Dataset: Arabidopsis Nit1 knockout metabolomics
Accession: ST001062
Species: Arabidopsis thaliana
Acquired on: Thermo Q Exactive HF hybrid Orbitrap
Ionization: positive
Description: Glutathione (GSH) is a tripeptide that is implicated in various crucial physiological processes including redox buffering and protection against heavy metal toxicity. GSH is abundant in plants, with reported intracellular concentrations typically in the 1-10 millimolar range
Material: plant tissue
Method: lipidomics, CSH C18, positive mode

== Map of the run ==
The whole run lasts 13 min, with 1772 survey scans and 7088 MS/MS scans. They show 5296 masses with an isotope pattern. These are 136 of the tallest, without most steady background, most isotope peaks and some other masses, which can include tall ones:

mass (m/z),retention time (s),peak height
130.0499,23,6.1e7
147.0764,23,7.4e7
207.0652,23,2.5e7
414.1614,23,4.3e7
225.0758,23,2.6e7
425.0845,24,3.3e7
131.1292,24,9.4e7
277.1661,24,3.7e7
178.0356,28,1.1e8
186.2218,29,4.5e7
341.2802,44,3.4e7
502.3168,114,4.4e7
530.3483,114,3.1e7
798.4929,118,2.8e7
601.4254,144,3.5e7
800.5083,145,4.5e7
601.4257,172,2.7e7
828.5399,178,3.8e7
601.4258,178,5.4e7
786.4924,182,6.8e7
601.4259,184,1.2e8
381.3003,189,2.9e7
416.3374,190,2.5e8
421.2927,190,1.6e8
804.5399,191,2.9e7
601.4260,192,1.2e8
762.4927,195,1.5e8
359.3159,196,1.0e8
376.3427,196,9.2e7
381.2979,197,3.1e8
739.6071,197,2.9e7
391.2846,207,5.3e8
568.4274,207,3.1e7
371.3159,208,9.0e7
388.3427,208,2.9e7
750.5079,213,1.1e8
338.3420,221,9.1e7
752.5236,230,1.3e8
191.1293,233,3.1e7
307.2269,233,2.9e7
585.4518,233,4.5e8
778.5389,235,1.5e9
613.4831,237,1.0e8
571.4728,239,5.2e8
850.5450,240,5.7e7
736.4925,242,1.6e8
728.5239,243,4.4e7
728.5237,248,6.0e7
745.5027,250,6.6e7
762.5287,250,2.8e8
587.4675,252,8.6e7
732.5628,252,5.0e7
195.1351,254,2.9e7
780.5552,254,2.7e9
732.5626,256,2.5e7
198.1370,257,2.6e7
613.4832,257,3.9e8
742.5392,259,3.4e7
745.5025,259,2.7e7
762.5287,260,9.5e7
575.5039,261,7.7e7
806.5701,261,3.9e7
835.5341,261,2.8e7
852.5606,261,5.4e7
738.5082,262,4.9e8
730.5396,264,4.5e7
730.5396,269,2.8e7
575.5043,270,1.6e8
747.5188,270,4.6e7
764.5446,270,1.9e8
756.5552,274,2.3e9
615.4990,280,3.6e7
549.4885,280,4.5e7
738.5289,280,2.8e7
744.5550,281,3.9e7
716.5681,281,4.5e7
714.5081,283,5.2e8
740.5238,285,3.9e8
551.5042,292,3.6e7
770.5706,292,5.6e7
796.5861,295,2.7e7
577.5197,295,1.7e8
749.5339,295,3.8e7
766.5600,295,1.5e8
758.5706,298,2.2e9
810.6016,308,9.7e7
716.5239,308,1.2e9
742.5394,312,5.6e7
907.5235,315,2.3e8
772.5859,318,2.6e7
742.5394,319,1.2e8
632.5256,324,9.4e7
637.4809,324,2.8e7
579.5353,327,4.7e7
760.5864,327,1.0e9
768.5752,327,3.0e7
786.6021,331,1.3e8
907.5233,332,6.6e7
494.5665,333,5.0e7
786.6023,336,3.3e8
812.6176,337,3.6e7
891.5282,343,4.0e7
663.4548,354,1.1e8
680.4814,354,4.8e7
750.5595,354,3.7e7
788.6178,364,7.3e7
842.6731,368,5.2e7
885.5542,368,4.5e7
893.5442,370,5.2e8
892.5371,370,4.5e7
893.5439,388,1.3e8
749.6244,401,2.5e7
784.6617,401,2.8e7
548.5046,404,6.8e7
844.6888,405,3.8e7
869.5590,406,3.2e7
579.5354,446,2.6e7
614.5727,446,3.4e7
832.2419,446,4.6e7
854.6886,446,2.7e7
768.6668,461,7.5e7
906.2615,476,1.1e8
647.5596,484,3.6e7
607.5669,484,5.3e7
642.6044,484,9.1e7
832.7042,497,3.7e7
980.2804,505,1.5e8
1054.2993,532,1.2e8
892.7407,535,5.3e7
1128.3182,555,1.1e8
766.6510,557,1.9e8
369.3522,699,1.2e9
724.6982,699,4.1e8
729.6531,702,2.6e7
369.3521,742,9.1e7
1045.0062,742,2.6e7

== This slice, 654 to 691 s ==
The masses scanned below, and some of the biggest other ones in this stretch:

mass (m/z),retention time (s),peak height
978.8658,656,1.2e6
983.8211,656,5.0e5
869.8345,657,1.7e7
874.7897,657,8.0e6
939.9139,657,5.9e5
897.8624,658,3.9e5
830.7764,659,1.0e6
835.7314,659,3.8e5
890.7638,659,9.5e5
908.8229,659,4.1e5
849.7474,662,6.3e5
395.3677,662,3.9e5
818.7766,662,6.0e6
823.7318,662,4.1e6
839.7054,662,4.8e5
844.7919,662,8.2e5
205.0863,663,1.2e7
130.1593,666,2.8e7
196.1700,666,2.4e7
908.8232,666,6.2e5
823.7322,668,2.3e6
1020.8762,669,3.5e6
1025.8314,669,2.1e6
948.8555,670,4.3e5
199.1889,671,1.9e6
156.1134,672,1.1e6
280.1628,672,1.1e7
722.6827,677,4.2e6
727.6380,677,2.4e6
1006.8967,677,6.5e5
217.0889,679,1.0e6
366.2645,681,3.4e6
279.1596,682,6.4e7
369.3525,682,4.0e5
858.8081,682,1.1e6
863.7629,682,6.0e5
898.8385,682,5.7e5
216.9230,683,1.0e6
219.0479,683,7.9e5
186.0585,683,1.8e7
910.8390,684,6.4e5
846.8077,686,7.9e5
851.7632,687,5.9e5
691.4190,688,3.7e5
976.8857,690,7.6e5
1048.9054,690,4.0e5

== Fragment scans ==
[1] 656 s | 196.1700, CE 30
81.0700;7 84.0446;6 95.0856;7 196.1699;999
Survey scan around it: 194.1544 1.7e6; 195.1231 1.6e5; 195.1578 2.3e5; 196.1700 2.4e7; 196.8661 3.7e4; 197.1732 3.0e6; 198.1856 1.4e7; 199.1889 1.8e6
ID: Ion formula C12H22NO+; adduct and structure open.
Peak formulas, by exact mass: 81.0700 C6H9+; 84.0446 C4H6NO+; 95.0856 C7H11+; 196.1699 precursor

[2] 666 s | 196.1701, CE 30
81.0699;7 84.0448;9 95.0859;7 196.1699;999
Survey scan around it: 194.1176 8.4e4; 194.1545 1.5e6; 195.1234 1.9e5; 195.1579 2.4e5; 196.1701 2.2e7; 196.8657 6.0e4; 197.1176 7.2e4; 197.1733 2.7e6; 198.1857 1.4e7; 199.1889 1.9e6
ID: Ion formula C12H22NO+; adduct and structure open.
Peak formulas, by exact mass: 81.0699 C6H9+; 84.0448 C4H6NO+; 95.0859 C7H11+; 196.1699 precursor

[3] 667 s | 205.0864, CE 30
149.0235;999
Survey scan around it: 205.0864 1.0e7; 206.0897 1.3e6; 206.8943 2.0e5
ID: Ion formula C12H13O3+; adduct and structure open.
Peak formulas, by exact mass: 149.0235 C8H5O3+ loss of C4H8

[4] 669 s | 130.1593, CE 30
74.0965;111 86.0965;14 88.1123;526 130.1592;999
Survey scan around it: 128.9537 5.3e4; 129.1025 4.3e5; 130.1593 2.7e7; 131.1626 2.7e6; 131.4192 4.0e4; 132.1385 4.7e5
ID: Ion formula C8H20N+; adduct and structure open. Class: Organonitrogen compounds.
Peak formulas, by exact mass: 74.0965 C4H12N+ loss of C4H8; 88.1123 C5H14N+ loss of C3H6; 130.1592 precursor

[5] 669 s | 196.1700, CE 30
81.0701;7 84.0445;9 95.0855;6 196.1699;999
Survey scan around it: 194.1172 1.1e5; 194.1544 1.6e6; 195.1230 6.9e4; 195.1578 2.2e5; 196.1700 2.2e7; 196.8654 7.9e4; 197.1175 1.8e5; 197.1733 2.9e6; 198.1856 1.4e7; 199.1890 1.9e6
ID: Ion formula C12H22NO+; adduct and structure open.
Peak formulas, by exact mass: 81.0701 C6H9+; 84.0445 C4H6NO+; 95.0855 C7H11+; 196.1699 precursor

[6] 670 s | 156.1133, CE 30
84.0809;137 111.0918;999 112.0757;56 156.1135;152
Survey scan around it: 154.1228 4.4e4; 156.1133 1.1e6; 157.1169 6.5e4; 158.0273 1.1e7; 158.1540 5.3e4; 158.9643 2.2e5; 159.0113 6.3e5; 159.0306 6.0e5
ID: Likely formula C7H13N3O ([M+H]+, ion C7H14N3O+). Class: Carboxylic acids and derivatives.
Peak formulas, by exact mass: 84.0809 C5H10N+ loss of C2H4N2O; 111.0918 C6H11N2+ loss of CH3NO; 112.0757 C6H10NO+ loss of CH4N2; 156.1135 precursor

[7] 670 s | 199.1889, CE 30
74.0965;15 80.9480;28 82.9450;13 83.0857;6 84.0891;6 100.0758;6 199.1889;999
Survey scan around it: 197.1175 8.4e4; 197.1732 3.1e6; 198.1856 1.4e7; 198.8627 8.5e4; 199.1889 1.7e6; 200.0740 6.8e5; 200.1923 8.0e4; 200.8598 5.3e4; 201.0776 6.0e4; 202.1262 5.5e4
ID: Fragments with one fitting formula: 74.0965 C4H12N+.

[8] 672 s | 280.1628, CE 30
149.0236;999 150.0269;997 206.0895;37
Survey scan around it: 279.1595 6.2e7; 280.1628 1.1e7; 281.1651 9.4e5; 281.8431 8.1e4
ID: Tentatively Dibutyl phthalate, CCCCOC(=O)c1ccccc1C(=O)OCCCC or a related isomer (C16H22O4, [M+H]+). Class: Benzene and substituted derivatives. What was isolated is the M+1 isotope of that ion.

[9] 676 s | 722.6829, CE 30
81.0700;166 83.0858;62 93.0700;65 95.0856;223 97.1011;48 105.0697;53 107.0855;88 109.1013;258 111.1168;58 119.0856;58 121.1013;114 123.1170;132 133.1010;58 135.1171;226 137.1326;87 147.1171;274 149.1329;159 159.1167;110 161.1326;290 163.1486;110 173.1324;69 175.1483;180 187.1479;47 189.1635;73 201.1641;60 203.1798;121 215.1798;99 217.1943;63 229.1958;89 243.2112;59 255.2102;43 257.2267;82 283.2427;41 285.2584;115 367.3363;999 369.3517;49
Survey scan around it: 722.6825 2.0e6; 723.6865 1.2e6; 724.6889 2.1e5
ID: A weak lead: CE 22:2, C49H84O2, [M+NH4]+.
Peak formulas, by exact mass: 81.0700 C6H9+; 83.0858 C6H11+; 93.0700 C7H9+; 95.0856 C7H11+; 97.1011 C7H13+; 105.0697 C8H9+; 107.0855 C8H11+; 109.1013 C8H13+; 111.1168 C8H15+; 119.0856 C9H11+; 121.1013 C9H13+; 123.1170 C9H15+; 133.1010 C10H13+; 135.1171 C10H15+; 137.1326 C10H17+; 147.1171 C11H15+; 149.1329 C11H17+; 159.1167 C12H15+; 161.1326 C12H17+; 163.1486 C12H19+; 173.1324 C13H17+; 175.1483 C13H19+; 187.1479 C14H19+; 189.1635 C14H21+; 201.1641 C15H21+; 203.1798 C15H23+; 215.1798 C16H23+; 229.1958 C17H25+; 243.2112 C18H27+; 255.2102 C19H27+; 257.2267 C19H29+; 283.2427 C21H31+; 285.2584 C21H33+; 367.3363 C27H43+; 369.3517 C27H45+

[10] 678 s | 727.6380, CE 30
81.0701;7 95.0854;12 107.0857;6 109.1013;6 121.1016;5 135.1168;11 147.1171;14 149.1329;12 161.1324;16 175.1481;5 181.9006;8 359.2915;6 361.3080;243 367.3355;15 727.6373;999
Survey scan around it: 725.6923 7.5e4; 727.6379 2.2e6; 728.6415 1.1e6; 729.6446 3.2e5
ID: Comes out with scan 9, and the two masses fit one molecule, C49H84O2, as [M+NH4]+ there and [M+Na]+ here. [M+Na]+ of C49H84O2; probably SE 27:2/22:1, CCCCCCCCC=CCCCCCCCCCCCC(=O)OC1CCC2(C)C(=CCC3C2CCC2(C)C(C(C)CCC=C(C)C)CCC32)C1 or a near isomer.
Peak formulas, by exact mass: 95.0854 C7H11+; 135.1168 C10H15+; 147.1171 C11H15+; 149.1329 C11H17+; 161.1324 C12H17+; 361.3080 C22H42NaO2+; 367.3355 C27H43+; 727.6373 precursor

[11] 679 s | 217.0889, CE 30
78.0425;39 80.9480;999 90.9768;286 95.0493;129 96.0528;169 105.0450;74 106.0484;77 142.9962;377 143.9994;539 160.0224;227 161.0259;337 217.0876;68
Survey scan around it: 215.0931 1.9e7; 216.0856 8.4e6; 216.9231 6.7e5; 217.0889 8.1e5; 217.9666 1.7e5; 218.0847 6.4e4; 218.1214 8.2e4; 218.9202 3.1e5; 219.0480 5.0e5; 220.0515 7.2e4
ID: Precursor loses C4H8 to 161.0259. Fragments with one fitting formula: 95.0493 C6H7O+.

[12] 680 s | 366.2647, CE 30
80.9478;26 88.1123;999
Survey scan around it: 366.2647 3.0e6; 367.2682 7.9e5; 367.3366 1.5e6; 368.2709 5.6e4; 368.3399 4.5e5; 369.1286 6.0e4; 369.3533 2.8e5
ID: Best ion formula, uncertain: C21H36NO4+.
Peak formulas, by exact mass: 88.1123 C5H14N+

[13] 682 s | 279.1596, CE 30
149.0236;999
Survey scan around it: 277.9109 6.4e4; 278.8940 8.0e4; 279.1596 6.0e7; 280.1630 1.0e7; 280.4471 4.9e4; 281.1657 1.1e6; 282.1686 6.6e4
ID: Tentatively Dibutyl phthalate, CCCCOC(=O)c1ccccc1C(=O)OCCCC or a related isomer (C16H22O4, [M+H]+). Class: Benzene and substituted derivatives.
Peak formulas, by exact mass: 149.0236 C8H5O3+
Ranked candidates for C16H22O4 [M+H]+: Dibutyl phthalate, CCCCOC(=O)c1ccccc1C(=O)OCCCC 48%; Diisobutyl phthalate, CC(C)COC(=O)c1ccccc1C(=O)OCC(C)C 7%; Octyl hydrogen phthalate, CCCCCCCCOC(=O)c1ccccc1C(=O)O 5%; MEHP, CCCCC(CC)COC(=O)c1ccccc1C(=O)O 4%; none of these 36%

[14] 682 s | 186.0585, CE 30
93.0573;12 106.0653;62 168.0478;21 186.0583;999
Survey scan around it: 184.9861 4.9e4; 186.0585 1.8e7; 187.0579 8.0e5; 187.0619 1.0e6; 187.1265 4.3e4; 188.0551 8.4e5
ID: Best ion formula, uncertain: C8H12NO2S+. The call may need more than this one scan.
Peak formulas, by exact mass: 93.0573 C6H7N+•; 106.0653 C7H8N+ loss of CH4O2S; 168.0478 C8H10NOS+ loss of H2O; 186.0583 precursor

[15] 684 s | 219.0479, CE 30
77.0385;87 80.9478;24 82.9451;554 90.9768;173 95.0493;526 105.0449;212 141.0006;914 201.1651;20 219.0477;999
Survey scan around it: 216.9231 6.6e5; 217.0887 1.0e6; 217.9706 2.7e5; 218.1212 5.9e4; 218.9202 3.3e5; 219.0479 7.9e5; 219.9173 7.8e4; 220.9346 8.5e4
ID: [M+H]+ of C12H10O2S; probably Diphenylsulfone, O=S(=O)(c1ccccc1)c1ccccc1 or a near isomer.
Peak formulas, by exact mass: 77.0385 C6H5+; 95.0493 C6H7O+; 141.0006 C6H5O2S+ loss of C6H6; 219.0477 precursor
Ranked candidates for C12H10O2S [M+H]+: Diphenylsulfone, O=S(=O)(c1ccccc1)c1ccccc1 45%; none of these 55%

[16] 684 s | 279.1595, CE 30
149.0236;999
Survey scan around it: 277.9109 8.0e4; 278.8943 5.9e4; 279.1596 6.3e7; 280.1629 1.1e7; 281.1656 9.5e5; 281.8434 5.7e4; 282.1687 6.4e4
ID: Tentatively Dibutyl phthalate, CCCCOC(=O)c1ccccc1C(=O)OCCCC or a related isomer (C16H22O4, [M+H]+). Class: Benzene and substituted derivatives.
Peak formulas, by exact mass: 149.0236 C8H5O3+
Ranked candidates for C16H22O4 [M+H]+: Dibutyl phthalate, CCCCOC(=O)c1ccccc1C(=O)OCCCC 48%; Diisobutyl phthalate, CC(C)COC(=O)c1ccccc1C(=O)OCC(C)C 7%; Octyl hydrogen phthalate, CCCCCCCCOC(=O)c1ccccc1C(=O)O 5%; MEHP, CCCCC(CC)COC(=O)c1ccccc1C(=O)O 4%; none of these 36%

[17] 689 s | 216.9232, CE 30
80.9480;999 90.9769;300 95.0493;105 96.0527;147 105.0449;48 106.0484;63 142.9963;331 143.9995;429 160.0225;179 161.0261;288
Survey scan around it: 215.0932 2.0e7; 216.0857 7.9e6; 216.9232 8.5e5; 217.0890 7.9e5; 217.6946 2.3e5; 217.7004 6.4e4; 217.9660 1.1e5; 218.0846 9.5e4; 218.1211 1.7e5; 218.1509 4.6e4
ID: Likely salt cluster ion: C2O2ClF3Na3+. The spectrum may be mixed.

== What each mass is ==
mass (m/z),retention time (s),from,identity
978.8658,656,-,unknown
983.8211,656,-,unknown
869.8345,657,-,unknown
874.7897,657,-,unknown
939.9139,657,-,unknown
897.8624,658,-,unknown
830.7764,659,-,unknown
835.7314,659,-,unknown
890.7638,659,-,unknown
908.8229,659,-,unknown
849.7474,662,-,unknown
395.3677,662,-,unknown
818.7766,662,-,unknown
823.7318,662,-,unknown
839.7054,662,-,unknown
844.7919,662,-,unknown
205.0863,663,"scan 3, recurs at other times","C12H13O3+ (perhaps background, or a peak's tail)"
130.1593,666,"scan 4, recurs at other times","C8H20N+ (perhaps background, or a peak's tail)"
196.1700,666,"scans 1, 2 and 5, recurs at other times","C12H22NO+ (perhaps background, or a peak's tail)"
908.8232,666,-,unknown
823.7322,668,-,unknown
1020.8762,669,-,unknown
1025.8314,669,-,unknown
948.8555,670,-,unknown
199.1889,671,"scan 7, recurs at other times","unknown (perhaps background, or a peak's tail)"
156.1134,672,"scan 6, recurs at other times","probably C7H13N3O [M+H]+ (perhaps background, or a peak's tail)"
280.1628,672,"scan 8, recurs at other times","perhaps an isotope peak of C16H23O4+ (perhaps background, or a peak's tail)"
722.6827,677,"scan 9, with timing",probably [M+NH4]+ of the molecule that gives 727.6380 (likely SE 27:2/22:1 or an isomer)
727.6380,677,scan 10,"likely SE 27:2/22:1 or an isomer, C49H84O2 [M+Na]+"
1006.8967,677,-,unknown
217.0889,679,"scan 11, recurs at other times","unknown (perhaps background, or a peak's tail)"
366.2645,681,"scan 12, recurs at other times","tentatively C21H36NO4+ (perhaps background, or a peak's tail)"
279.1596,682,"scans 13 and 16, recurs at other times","tentatively Dibutyl phthalate or an isomer, C16H22O4 [M+H]+, usually a lab contaminant (perhaps background, or a peak's tail)"
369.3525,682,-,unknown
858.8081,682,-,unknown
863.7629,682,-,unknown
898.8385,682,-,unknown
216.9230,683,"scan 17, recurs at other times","probably a salt cluster ion (perhaps background, or a peak's tail)"
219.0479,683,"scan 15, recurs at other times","likely Diphenylsulfone or an isomer, C12H10O2S [M+H]+, usually a lab contaminant (perhaps background, or a peak's tail)"
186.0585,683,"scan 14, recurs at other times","tentatively C8H12NO2S+ (perhaps background, or a peak's tail)"
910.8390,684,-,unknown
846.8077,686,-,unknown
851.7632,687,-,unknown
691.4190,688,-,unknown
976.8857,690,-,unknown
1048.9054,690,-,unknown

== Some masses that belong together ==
- At 677 s, 2 masses probably come from one molecule, likely SE 27:2/22:1 or an isomer (C49H84O2): 727.6380 [M+Na]+ and 722.6827 [M+NH4]+.